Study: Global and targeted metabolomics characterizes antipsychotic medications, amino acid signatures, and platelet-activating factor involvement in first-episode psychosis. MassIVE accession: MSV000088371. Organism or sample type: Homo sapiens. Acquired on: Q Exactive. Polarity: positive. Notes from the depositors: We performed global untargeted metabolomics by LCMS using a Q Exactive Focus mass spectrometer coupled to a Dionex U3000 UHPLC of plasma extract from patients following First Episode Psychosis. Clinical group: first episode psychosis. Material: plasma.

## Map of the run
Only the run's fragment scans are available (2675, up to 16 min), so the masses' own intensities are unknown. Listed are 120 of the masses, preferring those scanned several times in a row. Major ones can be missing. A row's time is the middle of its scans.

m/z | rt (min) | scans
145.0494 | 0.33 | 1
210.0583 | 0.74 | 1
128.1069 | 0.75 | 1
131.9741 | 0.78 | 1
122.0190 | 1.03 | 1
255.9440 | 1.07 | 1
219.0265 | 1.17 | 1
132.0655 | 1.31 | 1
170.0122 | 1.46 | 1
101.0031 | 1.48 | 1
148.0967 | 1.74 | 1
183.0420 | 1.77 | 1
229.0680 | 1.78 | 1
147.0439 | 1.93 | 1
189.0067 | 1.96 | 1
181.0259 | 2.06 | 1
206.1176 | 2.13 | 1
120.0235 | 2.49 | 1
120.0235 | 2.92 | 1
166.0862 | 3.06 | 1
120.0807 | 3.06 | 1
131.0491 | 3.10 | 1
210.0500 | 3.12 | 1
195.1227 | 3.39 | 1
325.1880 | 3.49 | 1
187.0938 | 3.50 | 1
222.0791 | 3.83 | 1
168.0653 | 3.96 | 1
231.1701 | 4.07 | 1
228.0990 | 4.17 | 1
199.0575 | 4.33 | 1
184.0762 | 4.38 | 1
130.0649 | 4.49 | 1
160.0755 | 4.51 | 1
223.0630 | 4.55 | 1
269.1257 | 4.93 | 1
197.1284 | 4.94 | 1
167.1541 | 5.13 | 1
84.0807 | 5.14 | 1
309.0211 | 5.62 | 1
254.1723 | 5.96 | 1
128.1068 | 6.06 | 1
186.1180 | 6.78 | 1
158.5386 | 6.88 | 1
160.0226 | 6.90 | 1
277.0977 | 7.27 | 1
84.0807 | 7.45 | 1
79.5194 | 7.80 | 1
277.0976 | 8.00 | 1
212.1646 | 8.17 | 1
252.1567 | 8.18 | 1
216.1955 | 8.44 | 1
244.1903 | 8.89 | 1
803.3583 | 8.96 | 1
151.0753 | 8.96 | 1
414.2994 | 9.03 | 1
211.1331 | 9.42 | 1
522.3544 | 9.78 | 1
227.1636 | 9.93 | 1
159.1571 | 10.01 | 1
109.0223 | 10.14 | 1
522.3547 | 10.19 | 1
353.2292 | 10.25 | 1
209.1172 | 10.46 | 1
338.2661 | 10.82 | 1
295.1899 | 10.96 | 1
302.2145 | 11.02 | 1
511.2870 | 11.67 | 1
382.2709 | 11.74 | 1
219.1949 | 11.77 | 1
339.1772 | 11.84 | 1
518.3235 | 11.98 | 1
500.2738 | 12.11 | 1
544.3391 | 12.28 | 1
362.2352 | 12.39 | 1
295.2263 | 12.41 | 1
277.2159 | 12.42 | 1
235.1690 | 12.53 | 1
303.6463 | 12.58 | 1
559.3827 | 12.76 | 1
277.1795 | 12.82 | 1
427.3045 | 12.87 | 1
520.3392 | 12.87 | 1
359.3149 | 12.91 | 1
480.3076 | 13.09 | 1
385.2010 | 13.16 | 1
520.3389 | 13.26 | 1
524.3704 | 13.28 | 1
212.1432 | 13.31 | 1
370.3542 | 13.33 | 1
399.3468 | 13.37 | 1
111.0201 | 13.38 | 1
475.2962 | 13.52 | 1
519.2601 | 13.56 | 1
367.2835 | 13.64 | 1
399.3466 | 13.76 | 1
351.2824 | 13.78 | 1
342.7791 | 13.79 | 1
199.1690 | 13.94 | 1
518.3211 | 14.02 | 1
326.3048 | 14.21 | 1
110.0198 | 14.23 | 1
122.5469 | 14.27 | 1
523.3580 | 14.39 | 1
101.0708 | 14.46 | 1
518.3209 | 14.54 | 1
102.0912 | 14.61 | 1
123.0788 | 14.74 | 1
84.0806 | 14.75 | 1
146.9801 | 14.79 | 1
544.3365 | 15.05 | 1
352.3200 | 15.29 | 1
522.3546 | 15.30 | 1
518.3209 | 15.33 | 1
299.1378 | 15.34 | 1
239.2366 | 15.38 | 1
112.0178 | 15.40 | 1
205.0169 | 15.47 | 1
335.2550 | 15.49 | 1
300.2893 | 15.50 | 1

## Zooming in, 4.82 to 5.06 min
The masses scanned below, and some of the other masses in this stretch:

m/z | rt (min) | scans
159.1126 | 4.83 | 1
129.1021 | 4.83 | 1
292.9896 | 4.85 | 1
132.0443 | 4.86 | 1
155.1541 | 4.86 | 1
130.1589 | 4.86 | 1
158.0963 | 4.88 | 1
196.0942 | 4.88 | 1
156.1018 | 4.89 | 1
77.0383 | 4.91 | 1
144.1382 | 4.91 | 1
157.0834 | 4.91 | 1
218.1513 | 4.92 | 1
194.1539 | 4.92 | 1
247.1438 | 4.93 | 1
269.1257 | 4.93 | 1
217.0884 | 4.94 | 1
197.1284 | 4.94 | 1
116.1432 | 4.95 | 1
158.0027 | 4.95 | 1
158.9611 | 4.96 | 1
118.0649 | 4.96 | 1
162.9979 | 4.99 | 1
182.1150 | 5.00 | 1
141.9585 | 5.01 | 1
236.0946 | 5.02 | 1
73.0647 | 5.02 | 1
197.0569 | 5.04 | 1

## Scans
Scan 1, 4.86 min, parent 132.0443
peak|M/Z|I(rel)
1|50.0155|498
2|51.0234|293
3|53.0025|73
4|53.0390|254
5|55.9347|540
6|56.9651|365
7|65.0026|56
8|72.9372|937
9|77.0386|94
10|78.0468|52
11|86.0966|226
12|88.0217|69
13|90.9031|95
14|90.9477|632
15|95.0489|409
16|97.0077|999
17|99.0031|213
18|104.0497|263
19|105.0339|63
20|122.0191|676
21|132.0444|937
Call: Best ion formula, uncertain: C8H6NO+. The call may need more than this one scan. Some main peaks are unassigned, so the spectrum may be mixed.

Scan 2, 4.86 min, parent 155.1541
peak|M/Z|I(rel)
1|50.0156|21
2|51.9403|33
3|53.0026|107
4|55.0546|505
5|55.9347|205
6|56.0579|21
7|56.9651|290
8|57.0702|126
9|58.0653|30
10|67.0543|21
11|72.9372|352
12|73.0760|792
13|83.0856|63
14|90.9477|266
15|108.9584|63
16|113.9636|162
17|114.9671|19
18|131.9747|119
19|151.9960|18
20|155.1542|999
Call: Best ion formula, uncertain: C9H19N2+. The call may need more than this one scan.

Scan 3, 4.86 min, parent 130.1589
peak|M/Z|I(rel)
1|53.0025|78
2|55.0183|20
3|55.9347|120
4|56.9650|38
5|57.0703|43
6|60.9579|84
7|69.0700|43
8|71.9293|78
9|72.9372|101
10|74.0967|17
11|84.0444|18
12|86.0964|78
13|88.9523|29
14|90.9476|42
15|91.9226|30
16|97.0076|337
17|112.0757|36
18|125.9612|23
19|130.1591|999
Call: Best ion formula, uncertain: C8H20N+. This scan alone may not settle the call.

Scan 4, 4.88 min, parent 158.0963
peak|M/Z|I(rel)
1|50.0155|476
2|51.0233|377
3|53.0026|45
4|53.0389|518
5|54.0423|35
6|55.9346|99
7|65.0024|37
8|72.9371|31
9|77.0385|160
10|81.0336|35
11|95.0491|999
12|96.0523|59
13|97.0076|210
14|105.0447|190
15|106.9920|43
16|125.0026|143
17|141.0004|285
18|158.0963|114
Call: Best ion formula, uncertain: C11H12N+. The call may need more than this one scan. Some main peaks are unassigned, so the spectrum may be mixed.

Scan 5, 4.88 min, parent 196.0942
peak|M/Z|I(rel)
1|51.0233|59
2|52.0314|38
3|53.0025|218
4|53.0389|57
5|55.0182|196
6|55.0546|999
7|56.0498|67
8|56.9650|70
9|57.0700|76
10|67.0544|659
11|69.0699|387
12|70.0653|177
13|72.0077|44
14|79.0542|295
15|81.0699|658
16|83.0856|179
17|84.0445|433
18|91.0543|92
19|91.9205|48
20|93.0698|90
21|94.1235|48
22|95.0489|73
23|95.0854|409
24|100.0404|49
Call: Best ion formula, uncertain: C8H15NNaO3+. Another ion of the same compound would help confirm this.
Annotated peaks:
  51.0233: C4H3+
  53.0025: C3HO+
  53.0389: C4H5+ (C4H10NNaO3 lost)
  55.0182: C3H3O+ (C5H12NNaO2 lost)
  55.0546: C4H7+ (C4H8NNaO3 lost)
  56.0498: C3H6N+ (C5H9NaO3 lost)
  57.0700: C4H9+ (C4H6NNaO3 lost)
  67.0544: C5H7+ (C3H8NNaO3 lost)
  69.0699: C5H9+ (C3H6NNaO3 lost)
  70.0653: C4H8N+ (C4H7NaO3 lost)
  72.0077: C2H2NO2+ (C6H13NaO lost)
  79.0542: C6H7+
  81.0699: C6H9+ (C2H6NNaO3 lost)
  83.0856: C6H11+ (C2H4NNaO3 lost)
  84.0445: C4H6NO+ (C4H9NaO2 lost)
  91.0543: C7H7+
  93.0698: C7H9+
  95.0489: C6H7O+
  95.0854: C7H11+ (CH4NNaO3 lost)

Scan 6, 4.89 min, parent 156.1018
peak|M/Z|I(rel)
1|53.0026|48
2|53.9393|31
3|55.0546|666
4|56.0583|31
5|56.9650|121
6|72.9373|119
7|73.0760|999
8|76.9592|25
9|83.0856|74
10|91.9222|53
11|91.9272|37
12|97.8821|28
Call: Best ion formula, uncertain: C8H14NO2+.

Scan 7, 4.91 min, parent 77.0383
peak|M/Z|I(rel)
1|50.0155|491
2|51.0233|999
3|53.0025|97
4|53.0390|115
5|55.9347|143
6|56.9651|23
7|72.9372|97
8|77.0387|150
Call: Best ion formula, uncertain: C6H5+.
Structure candidates for C6H6O [M+H-H2O]+, most likely first:
  Phenol, Oc1ccccc1, p=0.40
  not listed, p=0.60
Annotated peaks:
  50.0155: C4H2+•
  51.0233: C4H3+ (C2H2 lost)
  77.0387: precursor

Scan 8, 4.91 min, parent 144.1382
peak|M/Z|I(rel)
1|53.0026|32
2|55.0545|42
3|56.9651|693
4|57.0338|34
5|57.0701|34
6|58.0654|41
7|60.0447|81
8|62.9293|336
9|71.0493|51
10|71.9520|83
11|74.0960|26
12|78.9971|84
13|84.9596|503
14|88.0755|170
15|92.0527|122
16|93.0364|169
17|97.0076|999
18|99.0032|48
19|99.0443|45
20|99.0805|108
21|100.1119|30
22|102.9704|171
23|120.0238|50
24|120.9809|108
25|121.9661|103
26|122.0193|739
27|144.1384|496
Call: The ion is C8H18NO+. This scan alone may not settle the call. Some main peaks are unassigned, so the spectrum may be mixed.

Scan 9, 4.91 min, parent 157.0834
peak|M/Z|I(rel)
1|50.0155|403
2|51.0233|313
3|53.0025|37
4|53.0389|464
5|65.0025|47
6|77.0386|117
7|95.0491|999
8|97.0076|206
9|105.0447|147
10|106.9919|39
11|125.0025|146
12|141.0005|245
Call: Best ion formula, uncertain: C6H14NaO3+. The call may need more than this one scan.

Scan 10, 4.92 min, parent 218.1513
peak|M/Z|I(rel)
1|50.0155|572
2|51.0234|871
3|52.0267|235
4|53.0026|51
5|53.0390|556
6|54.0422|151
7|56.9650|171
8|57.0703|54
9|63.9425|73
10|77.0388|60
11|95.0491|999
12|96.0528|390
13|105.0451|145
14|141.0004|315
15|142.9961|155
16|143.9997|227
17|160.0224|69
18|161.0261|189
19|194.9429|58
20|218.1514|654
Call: Likely formula C12H21NO ([M+Na]+, ion C12H21NNaO+). Another ion of the same compound would help confirm this.
Annotated peaks:
  50.0155: C4H2+•
  51.0234: C4H3+ (C8H18NNaO lost)
  53.0026: C3HO+ (C9H20NNa lost)
  53.0390: C4H5+ (C8H16NNaO lost)
  57.0703: C4H9+ (C8H12NNaO lost)
  77.0388: C6H5+
  95.0491: C6H7O+ (C6H14NNa lost)
  218.1514: precursor

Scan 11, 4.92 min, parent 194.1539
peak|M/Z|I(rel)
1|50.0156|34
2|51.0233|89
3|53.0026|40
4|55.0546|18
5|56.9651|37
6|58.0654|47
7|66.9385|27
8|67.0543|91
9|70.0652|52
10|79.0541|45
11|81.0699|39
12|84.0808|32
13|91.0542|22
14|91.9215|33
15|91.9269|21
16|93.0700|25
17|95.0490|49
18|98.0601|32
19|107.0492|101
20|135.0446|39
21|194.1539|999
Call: Best ion formula, uncertain: C12H20NO+.
Annotated peaks:
  50.0156: C4H2+•
  51.0233: C4H3+ (C8H17NO lost)
  53.0026: C3HO+ (C9H19N lost)
  55.0546: C4H7+ (C8H13NO lost)
  58.0654: C3H8N+ (C9H12O lost)
  67.0543: C5H7+ (C7H13NO lost)
  70.0652: C4H8N+ (C8H12O lost)
  79.0541: C6H7+ (C6H13NO lost)
  81.0699: C6H9+ (C6H11NO lost)
  84.0808: C5H10N+ (C7H10O lost)
  91.0542: C7H7+ (C5H13NO lost)
  93.0700: C7H9+ (C5H11NO lost)
  95.0490: C6H7O+ (C6H13N lost)
  98.0601: C5H8NO+ (C7H12 lost)
  107.0492: C7H7O+ (C5H13N lost)
  194.1539: precursor

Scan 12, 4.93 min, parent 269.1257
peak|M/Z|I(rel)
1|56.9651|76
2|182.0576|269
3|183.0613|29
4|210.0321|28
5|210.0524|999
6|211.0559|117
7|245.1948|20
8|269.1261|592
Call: [M+Na]+ of C14H18N2O2, probably Hypaphorine, C[N+](C)(C)C(Cc1c[nH]c2ccccc12)C(=O)O.
Structure candidates, most likely first:
  Hypaphorine, C[N+](C)(C)C(Cc1c[nH]c2ccccc12)C(=O)O as [M+Na]+, p=0.81
  3-(1H-indol-3-yl)-2-(propylamino)propanoic acid, CCCNC(Cc1c[nH]c2ccccc12)C(=O)O as [M+Na]+, p=0.07
  not listed, p=0.12
Annotated peaks:
  182.0576: C10H9NNaO+ (C4H9NO lost)
  210.0524: C11H9NNaO2+ (C3H9N lost)
  269.1261: precursor

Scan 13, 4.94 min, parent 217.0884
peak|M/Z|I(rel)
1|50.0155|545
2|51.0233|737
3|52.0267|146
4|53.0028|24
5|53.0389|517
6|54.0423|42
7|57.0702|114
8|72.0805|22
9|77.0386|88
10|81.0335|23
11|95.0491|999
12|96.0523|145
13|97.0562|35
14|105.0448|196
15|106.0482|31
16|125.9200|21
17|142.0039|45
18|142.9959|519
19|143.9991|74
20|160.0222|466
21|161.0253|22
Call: Low-mass fragments fit 95.0491 C6H7O+, 57.0702 C4H9+, 53.0389 C4H5+, 51.0233 C4H3+. Ranked ion formulas (unconfirmed): C10H17O3S+, score 0.14. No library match.

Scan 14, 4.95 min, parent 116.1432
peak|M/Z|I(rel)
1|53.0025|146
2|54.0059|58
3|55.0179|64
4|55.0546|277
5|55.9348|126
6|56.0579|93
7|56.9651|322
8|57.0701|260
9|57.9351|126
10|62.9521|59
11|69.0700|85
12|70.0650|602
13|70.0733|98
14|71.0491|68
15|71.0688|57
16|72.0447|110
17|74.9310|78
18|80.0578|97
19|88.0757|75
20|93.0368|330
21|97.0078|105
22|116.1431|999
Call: Mass differences fit C3H9N to 57.0701. Low-mass fragments fit 57.0701 C4H9+. No confident formula. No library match.

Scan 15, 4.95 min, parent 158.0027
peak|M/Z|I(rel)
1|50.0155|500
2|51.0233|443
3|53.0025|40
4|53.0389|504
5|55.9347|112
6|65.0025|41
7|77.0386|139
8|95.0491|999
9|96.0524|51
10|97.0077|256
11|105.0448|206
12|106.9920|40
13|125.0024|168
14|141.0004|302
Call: No confident formula. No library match.

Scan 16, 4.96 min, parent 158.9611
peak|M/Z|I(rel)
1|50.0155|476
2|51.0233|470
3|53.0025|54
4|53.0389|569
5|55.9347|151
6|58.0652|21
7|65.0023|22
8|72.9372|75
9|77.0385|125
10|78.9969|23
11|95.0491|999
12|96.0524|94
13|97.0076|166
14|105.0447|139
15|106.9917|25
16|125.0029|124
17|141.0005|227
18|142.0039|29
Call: Reads as iron adduct ion (FeC3H5NO3+). This scan alone may not settle the call.

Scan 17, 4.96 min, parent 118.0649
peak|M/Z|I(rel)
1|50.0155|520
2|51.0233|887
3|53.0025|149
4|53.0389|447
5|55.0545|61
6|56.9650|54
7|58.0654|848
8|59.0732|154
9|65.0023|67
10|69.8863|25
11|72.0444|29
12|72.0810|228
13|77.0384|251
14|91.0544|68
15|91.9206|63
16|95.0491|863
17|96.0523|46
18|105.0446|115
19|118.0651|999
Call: The ion is C8H8N+.

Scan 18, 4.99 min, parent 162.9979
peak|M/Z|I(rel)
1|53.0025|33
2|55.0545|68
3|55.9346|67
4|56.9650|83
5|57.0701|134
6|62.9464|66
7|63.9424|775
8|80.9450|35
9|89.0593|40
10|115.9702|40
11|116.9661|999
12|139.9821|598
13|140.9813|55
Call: Likely inorganic or metal-containing ion.

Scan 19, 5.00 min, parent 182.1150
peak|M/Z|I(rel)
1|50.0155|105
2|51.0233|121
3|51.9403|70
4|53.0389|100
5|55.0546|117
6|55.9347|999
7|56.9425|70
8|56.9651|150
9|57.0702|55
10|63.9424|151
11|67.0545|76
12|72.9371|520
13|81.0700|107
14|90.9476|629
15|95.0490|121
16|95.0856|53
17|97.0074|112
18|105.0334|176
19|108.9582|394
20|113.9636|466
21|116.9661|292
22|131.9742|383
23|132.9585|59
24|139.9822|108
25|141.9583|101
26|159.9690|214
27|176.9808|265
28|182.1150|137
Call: Low-mass fragments fit 57.0702 C4H9+, 55.0546 C4H7+. No confident formula. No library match.

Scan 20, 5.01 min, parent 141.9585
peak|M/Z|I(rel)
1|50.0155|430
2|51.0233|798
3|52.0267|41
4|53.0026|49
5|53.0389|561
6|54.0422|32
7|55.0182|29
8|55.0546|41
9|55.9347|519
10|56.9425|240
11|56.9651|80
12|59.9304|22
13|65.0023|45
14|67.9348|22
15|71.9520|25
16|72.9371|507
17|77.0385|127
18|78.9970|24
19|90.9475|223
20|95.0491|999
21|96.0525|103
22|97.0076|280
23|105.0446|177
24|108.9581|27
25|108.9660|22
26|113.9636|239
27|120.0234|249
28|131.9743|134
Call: Reads as iron adduct ion (FeC3H4NO2+).

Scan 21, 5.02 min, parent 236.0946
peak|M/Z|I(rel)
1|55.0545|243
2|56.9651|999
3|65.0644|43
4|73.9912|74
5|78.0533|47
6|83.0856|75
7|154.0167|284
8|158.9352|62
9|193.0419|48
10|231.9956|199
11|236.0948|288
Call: Low-mass fragments fit 83.0856 C6H11+, 55.0545 C4H7+. No confident formula. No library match.

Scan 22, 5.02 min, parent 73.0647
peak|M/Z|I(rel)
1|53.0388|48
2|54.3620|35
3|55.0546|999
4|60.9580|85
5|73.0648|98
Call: Likely formula C4H8O ([M+H]+, ion C4H9O+).
Structure candidates for C4H8O [M+H]+, most likely first:
  Tetrahydrofuran, C1CCOC1, p=0.34
  Butanone, CCC(C)=O, p=0.08
  2-methylpropanal, CC(C)C=O, p=0.06
  Cyclobutanol, OC1CCC1, p=0.03
  not listed, p=0.49
Annotated peaks:
  55.0546: C4H7+ (H2O lost)
  73.0648: precursor

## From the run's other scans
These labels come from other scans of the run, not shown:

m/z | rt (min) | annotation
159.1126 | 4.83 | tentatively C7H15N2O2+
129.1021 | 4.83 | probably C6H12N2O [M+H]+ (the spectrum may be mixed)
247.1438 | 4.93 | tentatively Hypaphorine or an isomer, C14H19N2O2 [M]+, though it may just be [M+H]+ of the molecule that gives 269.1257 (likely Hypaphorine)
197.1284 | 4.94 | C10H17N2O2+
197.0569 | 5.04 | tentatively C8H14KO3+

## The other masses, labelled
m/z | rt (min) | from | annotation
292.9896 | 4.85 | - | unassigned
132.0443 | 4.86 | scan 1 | tentatively C8H6NO+ (the spectrum may be mixed)
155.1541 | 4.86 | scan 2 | tentatively C9H19N2+
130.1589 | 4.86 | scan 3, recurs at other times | tentatively C8H20N+ (perhaps background, or a peak's tail)
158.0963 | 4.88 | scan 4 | tentatively C11H12N+ (the spectrum may be mixed)
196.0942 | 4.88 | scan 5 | tentatively C8H15NNaO3+
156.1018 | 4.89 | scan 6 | tentatively C8H14NO2+
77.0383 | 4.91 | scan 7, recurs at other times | tentatively C6H5+ (perhaps background, or a peak's tail)
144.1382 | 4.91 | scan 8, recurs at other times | probably C8H18NO+ (the spectrum may be mixed) (perhaps background, or a peak's tail)
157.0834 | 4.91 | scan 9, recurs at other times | tentatively C6H14NaO3+ (perhaps background, or a peak's tail)
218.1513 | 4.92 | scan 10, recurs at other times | probably C12H21NO [M+Na]+ (perhaps background, or a peak's tail)
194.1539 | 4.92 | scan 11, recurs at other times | tentatively C12H20NO+ (perhaps background, or a peak's tail)
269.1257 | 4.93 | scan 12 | likely Hypaphorine, C14H18N2O2 [M+Na]+
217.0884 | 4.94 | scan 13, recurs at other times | unassigned (perhaps background, or a peak's tail)
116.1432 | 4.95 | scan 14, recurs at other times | unassigned (perhaps background, or a peak's tail)
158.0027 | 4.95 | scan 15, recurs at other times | unassigned (perhaps background, or a peak's tail)
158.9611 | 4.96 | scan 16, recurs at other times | probably an iron adduct ion (perhaps background, or a peak's tail)
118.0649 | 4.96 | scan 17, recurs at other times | probably C8H8N+ (perhaps background, or a peak's tail)
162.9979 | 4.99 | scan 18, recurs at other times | probably an inorganic or metal-containing ion (perhaps background, or a peak's tail)
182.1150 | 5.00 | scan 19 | unassigned
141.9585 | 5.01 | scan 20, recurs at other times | probably an iron adduct ion (perhaps background, or a peak's tail)
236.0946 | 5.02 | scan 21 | unassigned
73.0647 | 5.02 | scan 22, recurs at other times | probably C4H8O [M+H]+ (perhaps background, or a peak's tail)